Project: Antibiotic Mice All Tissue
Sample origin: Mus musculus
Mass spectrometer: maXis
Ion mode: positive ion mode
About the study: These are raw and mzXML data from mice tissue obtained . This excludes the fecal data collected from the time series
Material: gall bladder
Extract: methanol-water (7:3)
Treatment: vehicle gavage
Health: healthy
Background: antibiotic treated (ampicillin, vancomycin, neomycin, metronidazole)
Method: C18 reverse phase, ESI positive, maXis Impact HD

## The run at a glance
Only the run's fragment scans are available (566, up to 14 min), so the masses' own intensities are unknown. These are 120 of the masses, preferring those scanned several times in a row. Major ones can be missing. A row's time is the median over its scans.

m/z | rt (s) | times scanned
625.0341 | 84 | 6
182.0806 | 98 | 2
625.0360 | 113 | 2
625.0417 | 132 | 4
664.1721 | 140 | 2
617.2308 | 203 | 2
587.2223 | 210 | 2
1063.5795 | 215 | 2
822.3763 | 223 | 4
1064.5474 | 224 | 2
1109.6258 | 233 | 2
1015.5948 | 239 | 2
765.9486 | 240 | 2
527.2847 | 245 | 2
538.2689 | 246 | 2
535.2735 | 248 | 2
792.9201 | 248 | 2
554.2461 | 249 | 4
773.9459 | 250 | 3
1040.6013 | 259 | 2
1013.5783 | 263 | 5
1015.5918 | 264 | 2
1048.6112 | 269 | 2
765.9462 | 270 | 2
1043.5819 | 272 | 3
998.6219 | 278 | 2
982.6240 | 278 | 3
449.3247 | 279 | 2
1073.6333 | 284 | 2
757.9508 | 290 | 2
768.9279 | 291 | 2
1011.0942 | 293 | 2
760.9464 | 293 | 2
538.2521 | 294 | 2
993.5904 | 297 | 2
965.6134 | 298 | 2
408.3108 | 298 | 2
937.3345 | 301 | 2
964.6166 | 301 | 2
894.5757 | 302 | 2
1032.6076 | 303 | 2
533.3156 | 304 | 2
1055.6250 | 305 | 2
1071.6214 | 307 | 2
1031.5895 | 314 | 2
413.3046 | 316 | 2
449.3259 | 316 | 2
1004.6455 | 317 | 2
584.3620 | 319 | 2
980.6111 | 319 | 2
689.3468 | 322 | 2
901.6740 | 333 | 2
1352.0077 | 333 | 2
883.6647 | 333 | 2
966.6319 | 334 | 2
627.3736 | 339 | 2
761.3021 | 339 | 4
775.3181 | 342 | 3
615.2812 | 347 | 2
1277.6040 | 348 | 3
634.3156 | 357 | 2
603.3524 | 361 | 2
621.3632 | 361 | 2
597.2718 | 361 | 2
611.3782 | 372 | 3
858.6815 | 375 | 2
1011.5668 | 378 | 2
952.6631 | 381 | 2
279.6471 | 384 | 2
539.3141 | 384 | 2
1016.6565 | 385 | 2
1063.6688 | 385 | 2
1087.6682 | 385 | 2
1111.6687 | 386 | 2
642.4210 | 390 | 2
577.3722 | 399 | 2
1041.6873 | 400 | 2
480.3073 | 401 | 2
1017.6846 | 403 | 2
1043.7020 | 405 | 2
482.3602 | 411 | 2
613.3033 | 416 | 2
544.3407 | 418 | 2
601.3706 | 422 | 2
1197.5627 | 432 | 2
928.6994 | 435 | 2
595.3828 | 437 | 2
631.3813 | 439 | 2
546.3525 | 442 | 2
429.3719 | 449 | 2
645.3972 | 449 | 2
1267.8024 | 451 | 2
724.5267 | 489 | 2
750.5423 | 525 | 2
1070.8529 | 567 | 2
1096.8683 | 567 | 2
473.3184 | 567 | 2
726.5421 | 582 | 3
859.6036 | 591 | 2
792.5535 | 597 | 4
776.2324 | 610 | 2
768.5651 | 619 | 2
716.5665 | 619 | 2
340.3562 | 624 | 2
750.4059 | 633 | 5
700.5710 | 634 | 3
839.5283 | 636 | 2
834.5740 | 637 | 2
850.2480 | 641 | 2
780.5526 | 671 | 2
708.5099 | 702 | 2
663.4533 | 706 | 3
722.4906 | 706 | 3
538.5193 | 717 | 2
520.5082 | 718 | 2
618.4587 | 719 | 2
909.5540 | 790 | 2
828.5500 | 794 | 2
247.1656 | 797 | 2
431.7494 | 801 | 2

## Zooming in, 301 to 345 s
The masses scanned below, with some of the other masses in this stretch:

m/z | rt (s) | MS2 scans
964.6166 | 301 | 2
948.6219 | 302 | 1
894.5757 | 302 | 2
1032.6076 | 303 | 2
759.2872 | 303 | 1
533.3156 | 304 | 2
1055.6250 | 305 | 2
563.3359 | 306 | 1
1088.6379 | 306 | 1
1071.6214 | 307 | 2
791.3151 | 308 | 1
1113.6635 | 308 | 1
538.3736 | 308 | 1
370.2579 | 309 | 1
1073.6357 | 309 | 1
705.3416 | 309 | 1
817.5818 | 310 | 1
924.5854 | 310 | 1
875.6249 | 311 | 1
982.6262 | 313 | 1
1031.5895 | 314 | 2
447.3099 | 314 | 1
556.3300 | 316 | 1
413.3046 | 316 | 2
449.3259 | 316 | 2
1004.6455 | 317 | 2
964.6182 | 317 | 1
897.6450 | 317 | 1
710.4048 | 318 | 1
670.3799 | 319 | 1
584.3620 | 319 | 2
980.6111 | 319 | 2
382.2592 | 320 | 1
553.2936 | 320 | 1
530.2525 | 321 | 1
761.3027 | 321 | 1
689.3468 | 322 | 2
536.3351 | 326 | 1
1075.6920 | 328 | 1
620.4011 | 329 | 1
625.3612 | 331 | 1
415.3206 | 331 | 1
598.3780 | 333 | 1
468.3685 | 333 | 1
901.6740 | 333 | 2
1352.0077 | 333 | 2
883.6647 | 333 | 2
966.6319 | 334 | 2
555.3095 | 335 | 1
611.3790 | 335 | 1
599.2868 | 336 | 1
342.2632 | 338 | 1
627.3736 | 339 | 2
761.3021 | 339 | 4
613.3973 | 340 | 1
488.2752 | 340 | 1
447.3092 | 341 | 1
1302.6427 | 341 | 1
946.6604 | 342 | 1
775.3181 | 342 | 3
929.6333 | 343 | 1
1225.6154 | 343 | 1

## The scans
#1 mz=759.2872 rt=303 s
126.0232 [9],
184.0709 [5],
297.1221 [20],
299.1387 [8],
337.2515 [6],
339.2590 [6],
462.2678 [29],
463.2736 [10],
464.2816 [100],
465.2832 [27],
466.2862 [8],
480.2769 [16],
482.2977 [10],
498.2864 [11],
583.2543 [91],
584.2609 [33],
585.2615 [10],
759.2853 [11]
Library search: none. Tentative formulas, best first: C42H44N2NaO10+ 0.36; C39H43N4O12+ 0.18. Mass differences fit C6H8O6 to 583.2543.

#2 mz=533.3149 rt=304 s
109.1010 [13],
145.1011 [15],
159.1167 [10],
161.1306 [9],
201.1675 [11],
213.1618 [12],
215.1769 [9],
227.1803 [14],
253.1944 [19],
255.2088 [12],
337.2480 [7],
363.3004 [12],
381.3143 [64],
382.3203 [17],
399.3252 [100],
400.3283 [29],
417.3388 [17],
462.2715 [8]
Ion formula C27H49O8S+; adduct and structure open. This scan alone may not settle the call.

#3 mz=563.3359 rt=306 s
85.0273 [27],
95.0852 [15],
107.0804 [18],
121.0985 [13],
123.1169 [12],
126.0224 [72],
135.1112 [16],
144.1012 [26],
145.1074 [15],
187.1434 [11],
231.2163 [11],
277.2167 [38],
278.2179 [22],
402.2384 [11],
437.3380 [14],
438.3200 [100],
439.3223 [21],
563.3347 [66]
Ion formula probably C27H51N2O8S+. This scan alone may not settle the call.
Candidates for C27H50N2O8S [M+H]+, with the chance of each:
- C[N+](C)(C)CC(CC(=O)[O-])OC(=O)CCCCCCCC=CCCCCCCCC(=O)NCCS(=O)(=O)O (in silico): 11%
- other: 89%
Peaks:
- 563.3347 C27H51N2O8S+ precursor
- 438.3200 C25H44NO5+ loss of C2H7NO3S
- 402.2384 C24H34O5+•
- 277.2167 C18H29O2+
- 187.1434 C9H19N2O2+
- 144.1012 C7H14NO2+
- 126.0224 C2H8NO3S+
- 123.1169 C9H15+
- 107.0804 C3H11N2O2+
- 95.0852 C7H11+
- 85.0273 C4H5O2+

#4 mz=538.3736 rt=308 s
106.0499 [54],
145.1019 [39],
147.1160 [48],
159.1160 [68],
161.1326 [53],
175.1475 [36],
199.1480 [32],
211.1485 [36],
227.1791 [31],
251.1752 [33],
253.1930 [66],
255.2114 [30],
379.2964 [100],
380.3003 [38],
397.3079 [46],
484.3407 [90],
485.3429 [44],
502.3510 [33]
C30H52NO7+ fits the precursor's mass; [M+H]+ of C30H51NO7. Structure not assigned.
Peaks:
- 502.3510 C30H48NO5+ loss of 2 H2O
- 484.3407 C30H46NO4+ loss of 3 H2O
- 397.3079 C27H41O2+
- 379.2964 C27H39O+
- 253.1930 C19H25+
- 227.1791 C17H23+
- 211.1485 C16H19+
- 199.1480 C15H19+
- 175.1475 C13H19+
- 161.1326 C12H17+
- 159.1160 C12H15+
- 147.1160 C11H15+
- 106.0499 C3H8NO3+

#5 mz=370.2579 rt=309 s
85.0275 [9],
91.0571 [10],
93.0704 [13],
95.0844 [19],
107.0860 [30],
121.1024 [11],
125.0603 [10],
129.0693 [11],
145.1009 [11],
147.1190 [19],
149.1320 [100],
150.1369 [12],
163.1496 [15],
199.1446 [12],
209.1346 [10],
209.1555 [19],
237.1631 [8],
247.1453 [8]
Ion formula C20H36NO5+; adduct and structure open.
Peaks:
- 237.1631 C18H21+
- 149.1320 C11H17+
- 145.1009 C11H13+
- 129.0693 C10H9+
- 107.0860 C8H11+
- 95.0844 C7H11+
- 93.0704 C7H9+
- 85.0275 C4H5O2+

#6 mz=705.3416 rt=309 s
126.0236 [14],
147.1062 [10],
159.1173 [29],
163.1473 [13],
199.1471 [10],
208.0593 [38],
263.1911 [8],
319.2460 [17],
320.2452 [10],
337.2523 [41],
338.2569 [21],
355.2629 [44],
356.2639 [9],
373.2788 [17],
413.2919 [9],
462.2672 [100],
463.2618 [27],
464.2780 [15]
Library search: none. No formula scored well. Fragments with one fitting formula: 163.1473 C12H19+.

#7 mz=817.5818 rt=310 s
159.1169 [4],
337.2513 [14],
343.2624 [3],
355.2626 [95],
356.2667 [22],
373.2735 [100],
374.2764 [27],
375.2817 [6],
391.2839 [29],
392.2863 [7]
Ion formula C48H81O10+; adduct and structure open. Class: Steroids and steroid derivatives.
Peaks:
- 391.2839 C24H39O4+
- 373.2735 C24H37O3+
- 355.2626 C24H35O2+
- 337.2513 C24H33O+

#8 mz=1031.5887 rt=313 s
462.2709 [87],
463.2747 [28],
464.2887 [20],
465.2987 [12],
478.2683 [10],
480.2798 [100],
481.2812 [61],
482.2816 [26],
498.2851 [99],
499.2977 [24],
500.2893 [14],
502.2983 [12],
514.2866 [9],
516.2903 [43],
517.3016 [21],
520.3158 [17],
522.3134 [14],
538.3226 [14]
Ion formula C52H91N2O14S2+; adduct and structure open.

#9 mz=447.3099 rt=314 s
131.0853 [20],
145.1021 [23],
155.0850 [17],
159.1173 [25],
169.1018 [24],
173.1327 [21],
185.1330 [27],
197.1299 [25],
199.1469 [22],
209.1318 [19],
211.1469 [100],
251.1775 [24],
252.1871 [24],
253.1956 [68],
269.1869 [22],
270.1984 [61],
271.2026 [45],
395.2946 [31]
Ion formula probably C27H43O5+.
Peaks:
- 270.1984 C19H26O+•
- 253.1956 C19H25+ loss of C8H18O5
- 252.1871 C19H24+•
- 211.1469 C16H19+
- 209.1318 C16H17+
- 199.1469 C15H19+
- 173.1327 C13H17+
- 155.0850 C12H11+
- 131.0853 C10H11+

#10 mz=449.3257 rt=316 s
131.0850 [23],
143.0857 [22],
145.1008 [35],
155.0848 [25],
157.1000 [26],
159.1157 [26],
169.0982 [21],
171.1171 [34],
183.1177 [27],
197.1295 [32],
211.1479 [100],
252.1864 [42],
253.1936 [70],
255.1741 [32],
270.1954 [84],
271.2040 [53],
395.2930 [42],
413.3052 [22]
Ion formula C27H45O5+; adduct and structure open.

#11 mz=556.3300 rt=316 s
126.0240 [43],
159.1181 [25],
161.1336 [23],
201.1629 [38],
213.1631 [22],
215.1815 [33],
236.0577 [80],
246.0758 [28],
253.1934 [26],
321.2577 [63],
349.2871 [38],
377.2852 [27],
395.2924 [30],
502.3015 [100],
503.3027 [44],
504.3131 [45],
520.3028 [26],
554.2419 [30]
C29H50NO7S+; most likely C29H49NO7S as [M+H]+. No structure assigned.
Candidates for C29H49NO7S [M+H]+, with the chance of each:
- CC(C(=O)CCC(C)C1CCC2C3C(O)CC4CC(O)CCC4(C)C3CCC12C)C(=O)NCCS(=O)(=O)O (in silico): 23%
- other: 77%
Peaks:
- 395.2924 C27H39O2+
- 377.2852 C24H41OS+ loss of C5H9NO6
- 349.2871 C26H37+
- 253.1934 C19H25+
- 246.0758 C13H12NO4+
- 236.0577 C8H14NO5S+
- 215.1815 C13H27S+
- 213.1631 C16H21+
- 201.1629 C15H21+

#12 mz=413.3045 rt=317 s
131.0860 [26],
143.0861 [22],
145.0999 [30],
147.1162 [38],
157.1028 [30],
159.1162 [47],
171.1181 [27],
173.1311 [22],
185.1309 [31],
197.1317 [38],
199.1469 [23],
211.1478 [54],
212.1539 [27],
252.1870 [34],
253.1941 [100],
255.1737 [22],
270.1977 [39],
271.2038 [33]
Ion formula C27H41O3+; adduct and structure open. Class: Steroids and steroid derivatives. Possibly formed in the source.
Peaks:
- 271.2038 C19H27O+ loss of C8H14O2
- 270.1977 C19H26O+•
- 255.1737 C18H23O+ loss of C9H18O2
- 253.1941 C19H25+ loss of C8H16O3
- 252.1870 C19H24+•
- 211.1478 C16H19+
- 199.1469 C15H19+
- 197.1317 C15H17+
- 185.1309 C14H17+
- 173.1311 C13H17+
- 159.1162 C12H15+
- 147.1162 C11H15+
- 145.0999 C11H13+
- 131.0860 C10H11+

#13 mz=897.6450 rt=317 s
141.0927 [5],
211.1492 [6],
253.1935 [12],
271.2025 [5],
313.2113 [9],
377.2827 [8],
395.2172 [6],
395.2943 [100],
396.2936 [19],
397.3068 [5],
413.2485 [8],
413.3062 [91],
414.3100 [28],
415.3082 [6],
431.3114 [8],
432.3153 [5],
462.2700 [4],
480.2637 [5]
Ion formula probably C54H89O10+.

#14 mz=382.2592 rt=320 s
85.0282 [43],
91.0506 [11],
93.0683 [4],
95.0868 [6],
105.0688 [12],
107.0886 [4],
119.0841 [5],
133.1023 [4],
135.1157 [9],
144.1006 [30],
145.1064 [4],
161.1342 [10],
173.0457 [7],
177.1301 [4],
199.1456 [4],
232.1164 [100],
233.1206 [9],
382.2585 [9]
Fragments are those of a acylcarnitine. Mass fits CAR 14:3;O, C21H35NO5, as [M+H]+.
Peaks:
- 382.2585 C21H36NO5+ precursor
- 232.1164 C10H18NO5+ loss of C11H18
- 144.1006 C7H14NO2+
- 135.1157 C10H15+
- 105.0688 C8H9+
- 85.0282 C4H5O2+

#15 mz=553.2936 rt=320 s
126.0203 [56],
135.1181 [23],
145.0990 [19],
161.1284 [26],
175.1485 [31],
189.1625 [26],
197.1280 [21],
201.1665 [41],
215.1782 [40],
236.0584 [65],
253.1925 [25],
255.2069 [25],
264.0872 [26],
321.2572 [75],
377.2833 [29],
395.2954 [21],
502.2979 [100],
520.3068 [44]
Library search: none. No formula scored well.

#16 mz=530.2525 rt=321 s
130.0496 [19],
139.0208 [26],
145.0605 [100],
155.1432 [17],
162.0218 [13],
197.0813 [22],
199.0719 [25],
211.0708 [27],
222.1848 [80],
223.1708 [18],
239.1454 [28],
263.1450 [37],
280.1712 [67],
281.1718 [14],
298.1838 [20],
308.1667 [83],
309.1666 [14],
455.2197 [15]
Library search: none. Tentative formulas, best first: C24H40N3O8S+ 0.18. Mass differences fit C2H5NO2 to 455.2197. Fragments with one fitting formula: 155.1432 C10H19O+, 145.0605 C5H9N2O3+, 130.0496 C5H8NO3+.

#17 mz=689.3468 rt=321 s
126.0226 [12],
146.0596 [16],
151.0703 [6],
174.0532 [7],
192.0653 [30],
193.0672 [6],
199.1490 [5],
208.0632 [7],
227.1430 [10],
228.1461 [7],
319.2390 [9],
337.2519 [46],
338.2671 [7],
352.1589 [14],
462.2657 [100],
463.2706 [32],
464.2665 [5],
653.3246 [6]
Ion formula probably C36H53N2O9S+.
Candidates for C36H52N2O9S [M+H]+, with the chance of each:
- CC(CCC(=O)NCCS(=O)(=O)O)C1CCC2C3C(O)CC4CC(OC(=O)CC5C(=O)Nc6ccccc65)CCC4(C)C3CC(O)C12C (in silico): 16%
- other: 84%
Peaks:
- 653.3246 C36H49N2O7S+ loss of 2 H2O
- 464.2665 C22H42NO7S+
- 462.2657 C26H40NO4S+
- 352.1589 C14H26NO9+
- 338.2671 C20H36NO3+
- 319.2390 C16H35N2O2S+
- 227.1430 C16H19O+
- 208.0632 C7H14NO4S+
- 192.0653 C10H10NO3+
- 151.0703 C4H11N2O4+
- 146.0596 C9H8NO+

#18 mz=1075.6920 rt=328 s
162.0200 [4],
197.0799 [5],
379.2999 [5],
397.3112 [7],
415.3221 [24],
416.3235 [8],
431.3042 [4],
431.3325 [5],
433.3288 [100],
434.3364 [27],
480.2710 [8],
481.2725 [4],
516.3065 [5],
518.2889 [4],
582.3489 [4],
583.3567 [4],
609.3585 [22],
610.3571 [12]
Probably LPC 18:1;O, C26H52NO8P, as [2M+H]+. Another ion of the same compound would help confirm this.
Peaks:
- 434.3364 C23H49NO4P+
- 433.3288 C27H45O4+
- 197.0799 C10H13O4+

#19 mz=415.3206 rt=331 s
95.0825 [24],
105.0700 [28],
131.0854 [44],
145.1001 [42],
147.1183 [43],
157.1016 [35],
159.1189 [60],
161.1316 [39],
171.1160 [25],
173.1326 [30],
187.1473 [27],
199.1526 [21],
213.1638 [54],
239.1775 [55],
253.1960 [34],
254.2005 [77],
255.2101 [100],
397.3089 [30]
C27H43O3+; most likely C27H46O5 as [M+H-2H2O]+. No structure assigned.
Candidates for C27H46O5 [M+H-2H2O]+, with the chance of each:
- CC(CCCC(C)C1C(O)CC2C3C(O)CC4CC(O)CCC4(C)C3CCC21C)C(=O)O: 40%
- trihydroxycholestanoic acid, CC(CCCC(C)C1CCC2C3C(O)CC4CC(O)CCC4(C)C3CC(O)C12C)C(=O)O: 11%
- CC(CCCC(C)C1CC(O)C2C3C(O)CC4CC(O)CCC4(C)C3CCC12C)C(=O)O: 5%
- 1beta,3alpha,7alpha-trihydroxy-5beta-cholestan-26-oic acid, CC(CCCC(C)C1CCC2C3C(O)CC4CC(O)CC(O)C4(C)C3CCC12C)C(=O)O: 3%
- other: 41%
Peaks:
- 397.3089 C27H41O2+ loss of H2O
- 255.2101 C19H27+ loss of C8H16O3
- 239.1775 C18H23+ loss of C9H20O3
- 213.1638 C16H21+
- 187.1473 C14H19+
- 173.1326 C13H17+
- 171.1160 C13H15+
- 161.1316 C12H17+
- 157.1016 C12H13+
- 145.1001 C11H13+
- 131.0854 C10H11+
- 105.0700 C8H9+

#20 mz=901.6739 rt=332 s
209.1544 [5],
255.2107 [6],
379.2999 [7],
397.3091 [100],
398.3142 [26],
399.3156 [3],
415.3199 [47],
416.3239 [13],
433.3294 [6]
Elutes with scan 19, and together they fit one molecule, C27H46O5, as [M+H-2H2O]+ there and [2M+H]+ here. The ion is then C54H93O10+.
Peaks:
- 433.3294 C27H45O4+
- 415.3199 C27H43O3+
- 397.3091 C27H41O2+
- 379.2999 C27H39O+
- 255.2107 C19H27+

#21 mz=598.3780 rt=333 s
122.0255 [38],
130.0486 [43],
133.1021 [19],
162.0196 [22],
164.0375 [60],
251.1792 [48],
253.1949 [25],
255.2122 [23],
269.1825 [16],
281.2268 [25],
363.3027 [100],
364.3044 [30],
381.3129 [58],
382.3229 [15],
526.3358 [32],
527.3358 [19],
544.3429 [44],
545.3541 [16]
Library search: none. No formula scored well. Mass differences fit 3 H2O to 544.3429. Fragments with one fitting formula: 130.0486 C5H8NO3+.

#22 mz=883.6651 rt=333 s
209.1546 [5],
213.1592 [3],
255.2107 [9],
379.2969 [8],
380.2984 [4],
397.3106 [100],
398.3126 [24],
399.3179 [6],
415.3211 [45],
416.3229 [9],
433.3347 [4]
Ion formula C54H91O9+; adduct and structure open. Another ion of the same compound would help confirm this.
Peaks:
- 415.3211 C27H43O3+
- 397.3106 C27H41O2+
- 379.2969 C27H39O+
- 255.2107 C19H27+

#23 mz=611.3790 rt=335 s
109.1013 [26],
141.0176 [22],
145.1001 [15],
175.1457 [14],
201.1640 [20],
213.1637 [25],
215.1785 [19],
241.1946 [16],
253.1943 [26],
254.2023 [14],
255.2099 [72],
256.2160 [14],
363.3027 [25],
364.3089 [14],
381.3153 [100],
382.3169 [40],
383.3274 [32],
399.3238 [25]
Ion formula C33H55O10+; adduct and structure open.
Peaks:
- 399.3238 C27H43O2+
- 381.3153 C27H41O+
- 255.2099 C19H27+
- 254.2023 C19H26+•
- 253.1943 C19H25+
- 241.1946 C18H25+
- 215.1785 C16H23+
- 213.1637 C16H21+
- 201.1640 C15H21+
- 145.1001 C11H13+
- 141.0176 C6H5O4+
- 109.1013 C8H13+

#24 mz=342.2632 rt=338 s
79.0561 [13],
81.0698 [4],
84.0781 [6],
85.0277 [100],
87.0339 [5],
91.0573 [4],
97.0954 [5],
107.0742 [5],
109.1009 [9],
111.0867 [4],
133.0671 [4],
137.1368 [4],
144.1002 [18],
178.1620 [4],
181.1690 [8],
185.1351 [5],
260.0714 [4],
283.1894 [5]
Level 3: CAR 12:1 | C19H35NO4 | [M+H]+.
Peaks:
- 283.1894 C16H27O4+ loss of C3H9N
- 109.1009 C8H13+
- 85.0277 C4H5O2+

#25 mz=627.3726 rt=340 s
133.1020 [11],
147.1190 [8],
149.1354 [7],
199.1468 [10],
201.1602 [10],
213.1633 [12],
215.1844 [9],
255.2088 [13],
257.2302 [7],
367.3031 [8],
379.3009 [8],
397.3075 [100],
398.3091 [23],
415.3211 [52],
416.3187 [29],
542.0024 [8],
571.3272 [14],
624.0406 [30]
C33H55O11+; most likely C33H54O11 as [M+H]+. No structure assigned.
Peaks:
- 415.3211 C27H43O3+
- 397.3075 C27H41O2+
- 255.2088 C19H27+
- 213.1633 C16H21+
- 199.1468 C15H19+

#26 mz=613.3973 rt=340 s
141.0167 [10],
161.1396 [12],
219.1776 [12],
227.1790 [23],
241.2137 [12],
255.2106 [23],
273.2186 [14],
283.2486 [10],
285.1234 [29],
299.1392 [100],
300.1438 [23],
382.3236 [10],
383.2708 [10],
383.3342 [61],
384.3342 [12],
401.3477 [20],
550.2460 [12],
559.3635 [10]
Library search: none. No formula scored well. Mass differences fit 3 H2O to 559.3635. Fragments with one fitting formula: 161.1396 C6H17N4O+.

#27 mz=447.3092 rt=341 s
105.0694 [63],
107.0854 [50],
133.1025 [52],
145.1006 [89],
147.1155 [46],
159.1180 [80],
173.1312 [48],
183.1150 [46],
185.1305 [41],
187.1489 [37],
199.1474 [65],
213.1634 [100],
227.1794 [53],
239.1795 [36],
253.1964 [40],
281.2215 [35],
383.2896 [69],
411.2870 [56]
Ion formula C27H43O5+; adduct and structure open.

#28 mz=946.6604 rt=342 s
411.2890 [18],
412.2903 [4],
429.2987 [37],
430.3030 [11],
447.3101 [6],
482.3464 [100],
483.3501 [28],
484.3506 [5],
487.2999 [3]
Ion formula probably C54H92NO12+. Another ion of the same compound would help confirm this.
Peaks:
- 482.3464 C27H48NO6+
- 447.3101 C27H43O5+
- 429.2987 C27H41O4+
- 411.2890 C27H39O3+

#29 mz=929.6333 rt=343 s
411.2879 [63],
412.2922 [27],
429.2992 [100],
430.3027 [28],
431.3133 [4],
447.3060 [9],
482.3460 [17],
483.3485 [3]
C54H89O12+; most likely C27H44O6 as [2M+H]+. No structure assigned. Class: Steroids and steroid derivatives. Another ion of the same compound would help confirm this.
Peaks:
- 429.2992 C27H41O4+
- 411.2879 C27H39O3+

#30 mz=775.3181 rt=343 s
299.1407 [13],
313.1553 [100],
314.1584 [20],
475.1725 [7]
C40H47N4O12+; most likely C40H46N4O12 as [M+H]+. No structure assigned. Class: Tetrapyrroles and derivatives.
Peaks:
- 313.1553 C18H21N2O3+

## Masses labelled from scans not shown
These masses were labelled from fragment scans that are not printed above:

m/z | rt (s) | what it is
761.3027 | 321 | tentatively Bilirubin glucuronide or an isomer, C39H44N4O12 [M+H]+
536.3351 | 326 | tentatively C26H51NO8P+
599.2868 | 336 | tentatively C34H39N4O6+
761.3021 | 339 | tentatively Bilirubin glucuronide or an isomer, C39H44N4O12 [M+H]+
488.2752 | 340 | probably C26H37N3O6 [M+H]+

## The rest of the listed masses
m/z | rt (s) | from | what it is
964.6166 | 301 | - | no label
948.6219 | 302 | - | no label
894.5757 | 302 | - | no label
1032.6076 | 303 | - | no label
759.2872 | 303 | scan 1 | no label
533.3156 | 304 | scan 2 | probably C27H49O8S+
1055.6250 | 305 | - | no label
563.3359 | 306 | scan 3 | tentatively C27H51N2O8S+
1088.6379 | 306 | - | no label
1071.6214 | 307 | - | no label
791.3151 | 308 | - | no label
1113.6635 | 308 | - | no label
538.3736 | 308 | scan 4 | probably C30H51NO7 [M+H]+
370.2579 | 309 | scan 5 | C20H36NO5+
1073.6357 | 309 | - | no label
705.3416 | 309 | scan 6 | no label
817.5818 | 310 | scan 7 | C48H81O10+
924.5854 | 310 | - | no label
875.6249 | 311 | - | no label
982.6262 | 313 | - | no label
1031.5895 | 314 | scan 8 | C52H91N2O14S2+
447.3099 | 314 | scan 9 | tentatively C27H43O5+
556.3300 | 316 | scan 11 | probably C29H49NO7S [M+H]+
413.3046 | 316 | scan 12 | C27H41O3+
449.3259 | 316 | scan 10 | probably C27H45O5+
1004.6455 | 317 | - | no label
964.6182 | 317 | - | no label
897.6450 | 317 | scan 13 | tentatively C54H89O10+
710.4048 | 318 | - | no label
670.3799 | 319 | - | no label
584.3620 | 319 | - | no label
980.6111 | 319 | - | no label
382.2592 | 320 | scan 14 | CAR 14:3;O, C21H35NO5 [M+H]+
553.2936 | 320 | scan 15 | no label
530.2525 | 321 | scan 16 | no label
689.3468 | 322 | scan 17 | tentatively C36H53N2O9S+
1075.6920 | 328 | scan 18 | likely LPC 18:1;O, C26H52NO8P [2M+H]+
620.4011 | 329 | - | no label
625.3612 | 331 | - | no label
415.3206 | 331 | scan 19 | probably C27H46O5 [M+H-2H2O]+
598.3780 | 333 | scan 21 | no label
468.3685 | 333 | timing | probably [M+NH4]+ of the molecule that gives 415.3206 (C27H46O5)
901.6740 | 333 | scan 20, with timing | probably [2M+H]+ of the molecule that gives 415.3206 (C27H46O5)
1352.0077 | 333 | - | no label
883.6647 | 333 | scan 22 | probably C54H91O9+
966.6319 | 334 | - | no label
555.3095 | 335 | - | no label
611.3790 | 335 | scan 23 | C33H55O10+
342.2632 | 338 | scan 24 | CAR 12:1, C19H35NO4 [M+H]+
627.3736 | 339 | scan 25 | probably C33H54O11 [M+H]+
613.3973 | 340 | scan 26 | no label
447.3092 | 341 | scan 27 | probably C27H43O5+
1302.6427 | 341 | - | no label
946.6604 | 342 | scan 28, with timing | probably [2M+NH4]+ of the molecule that gives 929.6333 (C27H44O6)
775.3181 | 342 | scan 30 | probably C40H46N4O12 [M+H]+
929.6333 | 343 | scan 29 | probably C27H44O6 [2M+H]+
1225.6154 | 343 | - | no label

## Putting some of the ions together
- At 331 s, 3 masses probably come from one molecule, C27H46O5: 415.3206 [M+H-2H2O]+, 468.3685 [M+NH4]+ and 901.6740 [2M+H]+.
- At 343 s, 2 masses probably come from one molecule, C27H44O6: 929.6333 [2M+H]+ and 946.6604 [2M+NH4]+.